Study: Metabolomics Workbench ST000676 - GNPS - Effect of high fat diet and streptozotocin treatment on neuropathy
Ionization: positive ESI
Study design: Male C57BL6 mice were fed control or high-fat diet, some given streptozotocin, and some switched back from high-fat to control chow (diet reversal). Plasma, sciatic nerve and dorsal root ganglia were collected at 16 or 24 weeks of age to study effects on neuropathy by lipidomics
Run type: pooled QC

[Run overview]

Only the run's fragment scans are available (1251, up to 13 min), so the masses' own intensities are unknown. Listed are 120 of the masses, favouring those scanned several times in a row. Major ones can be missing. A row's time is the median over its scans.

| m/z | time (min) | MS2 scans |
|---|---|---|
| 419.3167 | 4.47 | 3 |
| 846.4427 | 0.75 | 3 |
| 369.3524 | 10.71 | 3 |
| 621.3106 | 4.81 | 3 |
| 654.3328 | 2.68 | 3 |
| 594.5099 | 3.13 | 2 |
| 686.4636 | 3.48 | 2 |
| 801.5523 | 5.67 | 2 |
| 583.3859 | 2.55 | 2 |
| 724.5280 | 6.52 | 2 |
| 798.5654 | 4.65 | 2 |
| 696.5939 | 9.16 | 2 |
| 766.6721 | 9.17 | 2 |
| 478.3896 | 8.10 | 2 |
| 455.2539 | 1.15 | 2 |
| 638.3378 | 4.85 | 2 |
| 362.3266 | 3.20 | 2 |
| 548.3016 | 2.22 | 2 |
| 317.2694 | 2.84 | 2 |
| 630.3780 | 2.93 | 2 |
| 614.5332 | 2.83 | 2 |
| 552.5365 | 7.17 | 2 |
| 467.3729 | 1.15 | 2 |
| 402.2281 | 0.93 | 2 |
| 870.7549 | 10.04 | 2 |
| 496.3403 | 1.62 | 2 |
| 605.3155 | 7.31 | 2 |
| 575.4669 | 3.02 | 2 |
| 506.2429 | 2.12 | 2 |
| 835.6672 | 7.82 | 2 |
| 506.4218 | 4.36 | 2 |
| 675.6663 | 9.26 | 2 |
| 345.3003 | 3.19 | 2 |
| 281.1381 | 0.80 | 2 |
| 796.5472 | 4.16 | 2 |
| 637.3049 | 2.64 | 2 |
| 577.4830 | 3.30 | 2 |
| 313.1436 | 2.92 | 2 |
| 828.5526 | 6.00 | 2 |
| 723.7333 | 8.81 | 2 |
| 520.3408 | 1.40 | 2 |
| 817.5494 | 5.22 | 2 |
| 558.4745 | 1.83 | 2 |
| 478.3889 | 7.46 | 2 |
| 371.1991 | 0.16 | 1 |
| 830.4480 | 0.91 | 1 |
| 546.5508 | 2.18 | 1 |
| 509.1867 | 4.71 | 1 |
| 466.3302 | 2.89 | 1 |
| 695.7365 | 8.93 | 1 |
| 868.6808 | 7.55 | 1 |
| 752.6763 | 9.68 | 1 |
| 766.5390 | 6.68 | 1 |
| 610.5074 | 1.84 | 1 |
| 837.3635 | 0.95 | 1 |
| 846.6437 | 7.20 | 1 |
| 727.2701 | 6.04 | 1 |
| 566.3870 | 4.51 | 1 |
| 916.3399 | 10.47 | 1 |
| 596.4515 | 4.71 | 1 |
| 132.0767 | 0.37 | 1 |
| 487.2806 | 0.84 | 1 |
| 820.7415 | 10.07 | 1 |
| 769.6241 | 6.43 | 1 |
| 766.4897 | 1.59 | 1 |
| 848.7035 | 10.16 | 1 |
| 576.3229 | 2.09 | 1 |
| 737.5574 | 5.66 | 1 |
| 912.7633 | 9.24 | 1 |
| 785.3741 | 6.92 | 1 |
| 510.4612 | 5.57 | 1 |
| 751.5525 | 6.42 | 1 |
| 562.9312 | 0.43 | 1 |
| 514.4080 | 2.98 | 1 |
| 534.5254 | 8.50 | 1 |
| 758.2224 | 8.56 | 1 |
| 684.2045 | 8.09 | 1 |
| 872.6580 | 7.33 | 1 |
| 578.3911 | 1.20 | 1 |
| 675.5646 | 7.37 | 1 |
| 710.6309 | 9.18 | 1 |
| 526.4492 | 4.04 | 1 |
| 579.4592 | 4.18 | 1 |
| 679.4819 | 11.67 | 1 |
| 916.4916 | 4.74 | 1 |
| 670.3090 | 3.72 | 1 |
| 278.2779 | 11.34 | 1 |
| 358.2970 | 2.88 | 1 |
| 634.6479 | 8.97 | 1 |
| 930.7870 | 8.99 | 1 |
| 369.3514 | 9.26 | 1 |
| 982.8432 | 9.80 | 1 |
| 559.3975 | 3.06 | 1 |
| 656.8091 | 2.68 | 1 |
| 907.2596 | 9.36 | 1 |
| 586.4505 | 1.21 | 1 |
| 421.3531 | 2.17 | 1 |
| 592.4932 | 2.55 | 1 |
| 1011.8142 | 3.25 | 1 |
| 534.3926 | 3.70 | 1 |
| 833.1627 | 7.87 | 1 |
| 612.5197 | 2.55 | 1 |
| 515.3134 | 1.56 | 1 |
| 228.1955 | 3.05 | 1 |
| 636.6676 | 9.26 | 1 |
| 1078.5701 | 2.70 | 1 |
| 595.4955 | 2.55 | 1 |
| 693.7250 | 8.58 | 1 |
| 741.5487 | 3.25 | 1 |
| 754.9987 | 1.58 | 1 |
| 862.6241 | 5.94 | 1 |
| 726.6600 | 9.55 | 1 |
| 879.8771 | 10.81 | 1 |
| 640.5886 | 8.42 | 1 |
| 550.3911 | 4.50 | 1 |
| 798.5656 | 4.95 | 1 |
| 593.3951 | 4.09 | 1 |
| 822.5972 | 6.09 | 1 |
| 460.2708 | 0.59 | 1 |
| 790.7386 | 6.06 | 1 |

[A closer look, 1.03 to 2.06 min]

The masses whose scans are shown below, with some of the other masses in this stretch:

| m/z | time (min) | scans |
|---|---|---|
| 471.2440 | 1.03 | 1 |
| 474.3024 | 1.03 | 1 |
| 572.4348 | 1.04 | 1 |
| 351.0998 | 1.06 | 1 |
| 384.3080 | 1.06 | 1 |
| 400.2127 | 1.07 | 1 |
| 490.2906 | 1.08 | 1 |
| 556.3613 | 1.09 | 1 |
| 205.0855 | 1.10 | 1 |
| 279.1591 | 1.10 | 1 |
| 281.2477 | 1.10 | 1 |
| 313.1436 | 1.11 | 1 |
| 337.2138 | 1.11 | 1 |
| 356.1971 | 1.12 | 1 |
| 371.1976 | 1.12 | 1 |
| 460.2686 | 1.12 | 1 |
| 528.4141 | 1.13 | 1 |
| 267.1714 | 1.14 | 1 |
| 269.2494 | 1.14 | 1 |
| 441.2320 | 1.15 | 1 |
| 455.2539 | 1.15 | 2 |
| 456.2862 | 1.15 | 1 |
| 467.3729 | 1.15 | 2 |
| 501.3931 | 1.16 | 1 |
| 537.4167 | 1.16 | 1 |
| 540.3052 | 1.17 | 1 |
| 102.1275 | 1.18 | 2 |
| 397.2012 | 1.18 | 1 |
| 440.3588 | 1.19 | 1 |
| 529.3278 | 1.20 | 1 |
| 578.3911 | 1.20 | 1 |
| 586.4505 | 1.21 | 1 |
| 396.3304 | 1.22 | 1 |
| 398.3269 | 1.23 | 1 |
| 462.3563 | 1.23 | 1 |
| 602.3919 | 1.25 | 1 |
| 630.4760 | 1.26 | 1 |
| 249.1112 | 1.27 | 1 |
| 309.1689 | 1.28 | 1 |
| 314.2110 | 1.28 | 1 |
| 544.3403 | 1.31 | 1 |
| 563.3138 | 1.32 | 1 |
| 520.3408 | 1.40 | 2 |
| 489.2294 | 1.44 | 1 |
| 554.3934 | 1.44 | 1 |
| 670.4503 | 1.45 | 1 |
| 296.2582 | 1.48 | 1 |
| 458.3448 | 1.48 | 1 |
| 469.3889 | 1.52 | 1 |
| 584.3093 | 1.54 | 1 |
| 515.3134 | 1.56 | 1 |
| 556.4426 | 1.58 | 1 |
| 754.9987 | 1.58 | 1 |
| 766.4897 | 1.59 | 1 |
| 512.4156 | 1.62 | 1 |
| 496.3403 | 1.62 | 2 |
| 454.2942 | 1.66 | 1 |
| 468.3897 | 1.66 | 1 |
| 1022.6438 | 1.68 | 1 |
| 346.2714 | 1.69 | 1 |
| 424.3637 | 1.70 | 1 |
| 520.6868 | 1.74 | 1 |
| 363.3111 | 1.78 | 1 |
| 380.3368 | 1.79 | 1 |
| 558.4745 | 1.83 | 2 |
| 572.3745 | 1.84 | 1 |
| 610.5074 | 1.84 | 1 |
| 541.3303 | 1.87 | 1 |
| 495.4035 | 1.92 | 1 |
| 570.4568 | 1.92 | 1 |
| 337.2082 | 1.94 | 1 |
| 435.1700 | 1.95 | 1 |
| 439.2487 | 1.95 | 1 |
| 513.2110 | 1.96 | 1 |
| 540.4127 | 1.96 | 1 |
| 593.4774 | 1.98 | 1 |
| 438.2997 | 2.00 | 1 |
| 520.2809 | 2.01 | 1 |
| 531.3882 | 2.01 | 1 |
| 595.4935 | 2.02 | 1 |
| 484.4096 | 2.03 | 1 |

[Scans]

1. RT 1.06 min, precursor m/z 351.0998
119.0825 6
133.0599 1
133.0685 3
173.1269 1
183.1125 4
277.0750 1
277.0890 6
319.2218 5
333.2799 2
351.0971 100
Composition C19H20KO4+; not identified further. This ion alone may not settle the call.

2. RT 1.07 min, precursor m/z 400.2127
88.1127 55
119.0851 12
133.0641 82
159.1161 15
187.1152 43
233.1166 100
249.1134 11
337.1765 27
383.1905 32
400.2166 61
By mass alone: 159.1161 C12H15+, 119.0851 C9H11+, 88.1127 C5H14N+. Formula: undetermined. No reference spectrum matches.

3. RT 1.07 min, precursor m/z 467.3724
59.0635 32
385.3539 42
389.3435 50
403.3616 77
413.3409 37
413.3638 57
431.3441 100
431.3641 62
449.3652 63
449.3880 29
Precursor loses 3 H2O to 413.3409. Formula: undetermined. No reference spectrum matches.

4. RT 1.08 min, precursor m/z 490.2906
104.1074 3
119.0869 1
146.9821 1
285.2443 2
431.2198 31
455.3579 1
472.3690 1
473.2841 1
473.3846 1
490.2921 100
Composition C22H46NNaO7P+; not identified further. This scan alone may not settle the call.

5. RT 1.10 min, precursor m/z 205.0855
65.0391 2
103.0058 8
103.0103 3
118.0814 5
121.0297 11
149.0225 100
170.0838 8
[M+H-H2O]+ of C12H14O4; best candidate, uncertain: Monobutyl phthalate, CCCCOC(=O)c1ccccc1C(=O)O. Class: Benzene and substituted derivatives. This scan alone may not settle the call.
Ranked candidates for C12H14O4 [M+H-H2O]+: Monobutyl phthalate, CCCCOC(=O)c1ccccc1C(=O)O (0.51); other (0.49)
Peaks: 149.0225: C8H5O3+ (C4H8 lost)

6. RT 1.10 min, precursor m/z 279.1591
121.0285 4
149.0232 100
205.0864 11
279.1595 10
Ion C16H23O4+, likely [M+H]+ of C16H22O4; structure open.
Peaks: 279.1595: C16H23O4+ precursor; 205.0864: C12H13O3+ (C4H10O lost); 149.0232: C8H5O3+; 121.0285: C7H5O2+

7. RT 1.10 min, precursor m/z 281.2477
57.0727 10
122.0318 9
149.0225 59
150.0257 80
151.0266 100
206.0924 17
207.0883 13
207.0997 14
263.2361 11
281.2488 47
Best ion formula, uncertain: C18H33O2+. This ion alone may not settle the call. Much of the strong signal is not assigned to this ion.

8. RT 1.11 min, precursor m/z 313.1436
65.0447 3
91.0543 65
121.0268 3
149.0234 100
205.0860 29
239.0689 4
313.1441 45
[M+H]+ of C19H20O4; probably Benzyl butyl phthalate, CCCCOC(=O)c1ccccc1C(=O)OCc1ccccc1 or a near isomer.
Ranked candidates for C19H20O4 [M+H]+: Benzyl butyl phthalate, CCCCOC(=O)c1ccccc1C(=O)OCc1ccccc1 (0.45); other (0.55)
Peaks: 313.1441: C19H21O4+ precursor; 205.0860: C12H13O3+; 149.0234: C8H5O3+; 91.0543: C7H7+

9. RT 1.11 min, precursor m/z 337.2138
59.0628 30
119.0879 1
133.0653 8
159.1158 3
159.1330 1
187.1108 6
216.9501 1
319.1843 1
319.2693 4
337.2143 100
Best ion formula, uncertain: C18H34KO3+. This ion alone may not settle the call.

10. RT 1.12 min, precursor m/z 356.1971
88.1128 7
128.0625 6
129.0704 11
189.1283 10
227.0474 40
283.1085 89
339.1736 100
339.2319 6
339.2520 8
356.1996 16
By mass alone: 129.0704 C10H9+, 88.1128 C5H14N+. Formula: undetermined. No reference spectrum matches.

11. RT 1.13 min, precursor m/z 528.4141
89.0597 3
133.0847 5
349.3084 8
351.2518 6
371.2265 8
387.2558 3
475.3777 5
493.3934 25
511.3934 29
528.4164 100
By mass alone: 89.0597 C4H9O2+. Formula: undetermined. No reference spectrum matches.

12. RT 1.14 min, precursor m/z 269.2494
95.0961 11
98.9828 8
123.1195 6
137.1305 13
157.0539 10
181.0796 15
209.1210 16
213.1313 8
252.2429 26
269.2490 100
Best ion formula, uncertain: C17H33O2+. This scan alone may not settle the call.

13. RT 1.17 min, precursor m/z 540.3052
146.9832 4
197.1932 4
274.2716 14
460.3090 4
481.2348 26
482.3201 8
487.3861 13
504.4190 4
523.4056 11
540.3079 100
Composition C26H48NNaO7P+; not identified further. This ion alone may not settle the call.

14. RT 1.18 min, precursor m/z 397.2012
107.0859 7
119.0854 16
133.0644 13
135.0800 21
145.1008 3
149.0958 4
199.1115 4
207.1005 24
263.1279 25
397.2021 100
Best ion formula, uncertain: C24H29O5+.
Peaks: 397.2021: C24H29O5+ precursor; 263.1279: C15H19O4+; 207.1005: C12H15O3+; 199.1115: C14H15O+; 149.0958: C10H13O+; 145.1008: C11H13+; 135.0800: C9H11O+; 133.0644: C9H9O+; 119.0854: C9H11+; 107.0859: C8H11+

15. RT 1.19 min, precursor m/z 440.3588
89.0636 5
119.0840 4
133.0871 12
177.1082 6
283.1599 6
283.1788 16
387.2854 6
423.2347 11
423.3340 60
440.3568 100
Ion C22H50NO7+, likely [M+NH4]+ of C22H46O7; structure open. Class: Organooxygen compounds. This scan alone may not settle the call.
Ranked candidates for C22H46O7 [M+NH4]+: CCCCCCCCCCOCCOCCOCCOCCOCCOCCO (0.43); CCCCCC(CCC)COCCOCCOCCOCCOCCOCCO (0.04); CCCCCCCC(C)COCCOCCOCCOCCOCCOCCO (0.03); CC(C)CCCCCCCOCCOCCOCCOCCOCCOCCO (0.03); other (0.47)
Peaks: 440.3568: C22H50NO7+ precursor; 423.3340: C22H47O7+ (NH3 lost)

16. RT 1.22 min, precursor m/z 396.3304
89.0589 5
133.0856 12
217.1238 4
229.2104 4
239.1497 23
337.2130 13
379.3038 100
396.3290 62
Precursor loses NH3 to 379.3038. Formula candidates: C24H46NOS+ 0.13. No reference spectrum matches.

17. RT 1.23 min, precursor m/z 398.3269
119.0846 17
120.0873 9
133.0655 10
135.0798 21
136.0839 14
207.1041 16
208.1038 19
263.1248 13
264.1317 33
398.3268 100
Best ion formula, uncertain: C23H44NO4+.

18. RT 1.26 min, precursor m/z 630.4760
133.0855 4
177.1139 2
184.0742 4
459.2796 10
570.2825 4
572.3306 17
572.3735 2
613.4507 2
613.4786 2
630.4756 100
Ion C31H68NO11+, likely [M+NH4]+ of C31H64O11; structure open.

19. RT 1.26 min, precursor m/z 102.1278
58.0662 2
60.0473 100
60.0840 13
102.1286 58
Best ion formula, uncertain: C6H16N+. Possibly formed in the source.

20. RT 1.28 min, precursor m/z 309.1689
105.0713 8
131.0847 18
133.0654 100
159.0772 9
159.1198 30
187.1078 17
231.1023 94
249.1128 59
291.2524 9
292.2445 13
Ion C17H25O5+, likely [M+H]+ of C17H24O5; structure open.
Peaks: 249.1128: C14H17O4+ (C3H8O lost); 231.1023: C14H15O3+; 133.0654: C9H9O+; 131.0847: C10H11+

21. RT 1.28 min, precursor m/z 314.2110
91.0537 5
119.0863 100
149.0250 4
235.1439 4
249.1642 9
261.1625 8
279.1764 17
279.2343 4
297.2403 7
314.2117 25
Best ion formula, uncertain: C18H29NNaO2+. This ion alone may not settle the call.
Peaks: 314.2117: C18H29NNaO2+ precursor; 119.0863: C9H11+; 91.0537: C7H7+

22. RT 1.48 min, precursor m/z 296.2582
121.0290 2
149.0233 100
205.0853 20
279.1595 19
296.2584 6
Best ion formula, uncertain: C18H34NO2+. This ion alone may not settle the call. Much of the strong signal is not assigned to this ion.

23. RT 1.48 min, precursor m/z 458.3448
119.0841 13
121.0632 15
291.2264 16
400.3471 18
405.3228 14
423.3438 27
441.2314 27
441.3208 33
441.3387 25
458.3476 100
Best ion formula, uncertain: C25H48NO6+. This scan alone may not settle the call.

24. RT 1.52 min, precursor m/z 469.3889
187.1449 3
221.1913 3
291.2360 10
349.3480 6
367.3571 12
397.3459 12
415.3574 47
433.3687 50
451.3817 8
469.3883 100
Ion C28H53O5+, likely [M+H]+ of C28H52O5; structure open.
Peaks: 469.3883: C28H53O5+ precursor; 433.3687: C28H49O3+ (2 H2O lost); 415.3574: C28H47O2+ (3 H2O lost); 397.3459: C28H45O+; 367.3571: C24H47O2+; 349.3480: C24H45O+; 221.1913: C15H25O+

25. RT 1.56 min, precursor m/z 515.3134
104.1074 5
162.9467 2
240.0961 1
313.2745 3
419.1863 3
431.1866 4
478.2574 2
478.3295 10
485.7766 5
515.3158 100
By mass alone: 104.1074 C5H14NO+. Formula: undetermined. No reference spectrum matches.

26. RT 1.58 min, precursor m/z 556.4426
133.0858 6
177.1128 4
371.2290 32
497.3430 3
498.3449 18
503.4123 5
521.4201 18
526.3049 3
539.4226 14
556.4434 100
Tentatively Octaethylene glycol monododecyl ether, CCCCCCCCCCCCOCCOCCOCCOCCOCCOCCOCCOCCO or a related isomer (C28H58O9, [M+NH4]+).

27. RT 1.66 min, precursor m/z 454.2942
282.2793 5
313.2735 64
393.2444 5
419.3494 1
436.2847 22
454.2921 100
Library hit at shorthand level: LPE 16:0 | C21H44NO7P | [M+H]+. The spectrum gives chain length, not branching or attachment site.
Peaks: 454.2921: C21H45NO7P+ precursor; 436.2847: C21H43NO6P+ (H2O lost); 313.2735: C19H37O3+; 282.2793: C18H36NO+

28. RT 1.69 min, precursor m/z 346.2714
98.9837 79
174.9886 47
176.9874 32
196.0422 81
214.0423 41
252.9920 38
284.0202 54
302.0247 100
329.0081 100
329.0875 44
Formula: undetermined. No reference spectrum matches.

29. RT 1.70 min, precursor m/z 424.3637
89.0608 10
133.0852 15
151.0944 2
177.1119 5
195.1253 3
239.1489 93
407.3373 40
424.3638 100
[M+NH4]+ of C22H46O6; probably Laureth-5, CCCCCCCCCCCCOCCOCCOCCOCCOCCO or a near isomer.
Peaks: 424.3638: C22H50NO6+ precursor; 407.3373: C22H47O6+ (NH3 lost); 239.1489: C10H23O6+

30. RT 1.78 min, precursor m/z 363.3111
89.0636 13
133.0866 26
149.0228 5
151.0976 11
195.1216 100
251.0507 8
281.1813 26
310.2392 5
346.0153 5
Composition C20H43O5+; not identified further. This scan alone may not settle the call.

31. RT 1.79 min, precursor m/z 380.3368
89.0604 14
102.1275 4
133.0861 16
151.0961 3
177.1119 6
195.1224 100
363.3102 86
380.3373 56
[M+NH4]+ of C20H42O5; probably 3,6,9,12-Tetraoxatetracosan-1-ol, CCCCCCCCCCCCOCCOCCOCCOCCO or a near isomer. Class: Organooxygen compounds.
Peaks: 380.3373: C20H46NO5+ precursor; 363.3102: C20H43O5+ (NH3 lost); 195.1224: C8H19O5+

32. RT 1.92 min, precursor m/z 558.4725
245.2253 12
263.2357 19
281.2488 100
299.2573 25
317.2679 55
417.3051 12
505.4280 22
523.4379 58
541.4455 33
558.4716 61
Best ion formula, uncertain: C32H64NO6+.
Peaks: 558.4716: C32H64NO6+ precursor; 541.4455: C32H61O6+ (NH3 lost); 523.4379: C32H59O5+ (H2O + NH3 lost); 505.4280: C32H57O4+ (2 H2O + NH3 lost); 317.2679: C18H37O4+; 299.2573: C18H35O3+; 281.2488: C18H33O2+; 263.2357: C18H31O+; 245.2253: C18H29+

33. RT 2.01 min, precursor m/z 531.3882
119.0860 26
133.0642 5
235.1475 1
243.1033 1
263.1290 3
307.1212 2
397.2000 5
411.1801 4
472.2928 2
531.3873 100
Ion C27H56NaO8+, likely [M+Na]+ of C27H56O8; structure open. This ion alone may not settle the call.
Peaks: 531.3873: C27H56NaO8+ precursor; 133.0642: C9H9O+; 119.0860: C9H11+

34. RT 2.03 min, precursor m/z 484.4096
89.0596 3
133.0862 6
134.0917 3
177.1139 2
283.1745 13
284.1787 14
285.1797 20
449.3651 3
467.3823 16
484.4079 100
Precursor loses NH3 to 467.3823. By mass alone: 133.0862 C6H13O3+, 89.0596 C4H9O2+. Formula: undetermined. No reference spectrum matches.

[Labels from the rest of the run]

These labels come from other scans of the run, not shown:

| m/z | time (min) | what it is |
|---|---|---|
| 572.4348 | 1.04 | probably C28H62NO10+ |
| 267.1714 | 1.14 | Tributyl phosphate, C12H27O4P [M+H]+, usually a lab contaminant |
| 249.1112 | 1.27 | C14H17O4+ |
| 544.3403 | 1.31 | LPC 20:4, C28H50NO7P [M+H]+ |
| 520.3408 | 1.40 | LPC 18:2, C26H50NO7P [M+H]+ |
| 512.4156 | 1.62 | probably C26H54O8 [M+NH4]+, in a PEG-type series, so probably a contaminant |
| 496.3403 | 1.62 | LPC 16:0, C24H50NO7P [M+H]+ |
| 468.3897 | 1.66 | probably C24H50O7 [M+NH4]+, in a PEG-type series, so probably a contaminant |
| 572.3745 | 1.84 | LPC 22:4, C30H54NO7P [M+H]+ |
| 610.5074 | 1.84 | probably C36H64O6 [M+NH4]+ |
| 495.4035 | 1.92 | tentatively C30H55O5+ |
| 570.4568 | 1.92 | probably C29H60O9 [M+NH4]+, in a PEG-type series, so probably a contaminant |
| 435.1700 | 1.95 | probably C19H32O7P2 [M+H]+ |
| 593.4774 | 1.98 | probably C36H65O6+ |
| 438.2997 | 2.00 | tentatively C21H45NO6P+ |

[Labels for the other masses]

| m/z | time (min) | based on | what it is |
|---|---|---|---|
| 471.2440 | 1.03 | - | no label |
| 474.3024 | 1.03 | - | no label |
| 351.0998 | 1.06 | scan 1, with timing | probably [M+K]+ of the molecule that gives 313.1436 (likely Benzyl butyl phthalate or an isomer), usually a lab contaminant |
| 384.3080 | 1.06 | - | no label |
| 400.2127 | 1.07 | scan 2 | no label |
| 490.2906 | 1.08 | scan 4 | probably C22H46NNaO7P+ |
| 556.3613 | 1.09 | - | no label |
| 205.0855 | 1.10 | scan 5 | tentatively Monobutyl phthalate, C12H14O4 [M+H-H2O]+, usually a lab contaminant |
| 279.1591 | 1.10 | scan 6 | probably C16H22O4 [M+H]+ |
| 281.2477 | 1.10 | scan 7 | tentatively C18H33O2+ (the spectrum may be mixed) |
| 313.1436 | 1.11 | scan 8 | likely Benzyl butyl phthalate or an isomer, C19H20O4 [M+H]+, usually a lab contaminant |
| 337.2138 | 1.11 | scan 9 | tentatively C18H34KO3+ |
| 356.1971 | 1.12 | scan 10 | no label |
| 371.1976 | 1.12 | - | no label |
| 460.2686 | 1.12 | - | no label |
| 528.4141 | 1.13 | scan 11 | no label |
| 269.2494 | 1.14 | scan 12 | tentatively C17H33O2+ |
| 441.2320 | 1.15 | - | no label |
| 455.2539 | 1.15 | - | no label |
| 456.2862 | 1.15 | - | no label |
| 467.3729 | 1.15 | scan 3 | no label |
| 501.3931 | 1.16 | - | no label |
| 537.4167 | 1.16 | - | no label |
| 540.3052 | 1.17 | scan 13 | probably C26H48NNaO7P+ |
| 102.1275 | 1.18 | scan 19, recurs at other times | tentatively C6H16N+ (perhaps background, or a peak's tail) |
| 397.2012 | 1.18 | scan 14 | tentatively C24H29O5+ |
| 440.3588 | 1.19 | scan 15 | probably C22H46O7 [M+NH4]+ |
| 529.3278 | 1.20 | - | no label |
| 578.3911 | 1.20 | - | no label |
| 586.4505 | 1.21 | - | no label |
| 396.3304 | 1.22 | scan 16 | no label |
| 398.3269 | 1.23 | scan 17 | tentatively C23H44NO4+ |
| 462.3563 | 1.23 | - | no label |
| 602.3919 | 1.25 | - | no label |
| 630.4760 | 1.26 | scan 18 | probably C31H64O11 [M+NH4]+ |
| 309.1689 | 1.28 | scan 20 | probably C17H24O5 [M+H]+ |
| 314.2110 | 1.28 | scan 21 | tentatively C18H29NNaO2+ |
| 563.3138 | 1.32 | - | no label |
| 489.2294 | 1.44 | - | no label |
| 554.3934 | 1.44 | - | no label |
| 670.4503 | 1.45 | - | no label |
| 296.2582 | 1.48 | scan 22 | tentatively C18H34NO2+ (the spectrum may be mixed) |
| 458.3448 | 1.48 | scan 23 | tentatively C25H48NO6+ |
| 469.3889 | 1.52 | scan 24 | probably C28H52O5 [M+H]+ |
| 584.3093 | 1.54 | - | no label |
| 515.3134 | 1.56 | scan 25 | no label |
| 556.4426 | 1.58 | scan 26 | tentatively Octaethylene glycol monododecyl ether or an isomer, C28H58O9 [M+NH4]+, usually a lab contaminant |
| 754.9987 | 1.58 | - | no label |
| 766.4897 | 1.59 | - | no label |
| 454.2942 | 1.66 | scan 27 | putatively LPE 16:0, C21H44NO7P [M+H]+ |
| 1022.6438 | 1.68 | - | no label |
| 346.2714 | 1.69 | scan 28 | no label |
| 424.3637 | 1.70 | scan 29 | likely Laureth-5 or an isomer, C22H46O6 [M+NH4]+, usually a lab contaminant |
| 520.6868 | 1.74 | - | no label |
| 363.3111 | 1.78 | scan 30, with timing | probably [M+H]+ of the molecule that gives 380.3368 (likely 3,6,9,12-Tetraoxatetracosan-1-ol or an isomer), usually a lab contaminant |
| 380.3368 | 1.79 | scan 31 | likely 3,6,9,12-Tetraoxatetracosan-1-ol or an isomer, C20H42O5 [M+NH4]+, usually a lab contaminant |
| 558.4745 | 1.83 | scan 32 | tentatively C32H64NO6+ |
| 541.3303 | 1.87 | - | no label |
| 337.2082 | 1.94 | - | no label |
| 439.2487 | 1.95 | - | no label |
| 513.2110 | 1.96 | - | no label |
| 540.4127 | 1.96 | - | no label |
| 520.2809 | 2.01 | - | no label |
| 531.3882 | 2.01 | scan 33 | probably C27H56O8 [M+Na]+ |
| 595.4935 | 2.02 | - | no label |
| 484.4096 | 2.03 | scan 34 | no label |

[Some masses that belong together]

- At 1.11 min, 2 masses probably come from one molecule, likely Benzyl butyl phthalate or an isomer (C19H20O4), usually a lab contaminant: 313.1436 [M+H]+ and 351.0998 [M+K]+.
- At 1.79 min, 2 masses probably come from one molecule, likely 3,6,9,12-Tetraoxatetracosan-1-ol or an isomer (C20H42O5), usually a lab contaminant: 380.3368 [M+NH4]+ and 363.3111 [M+H]+.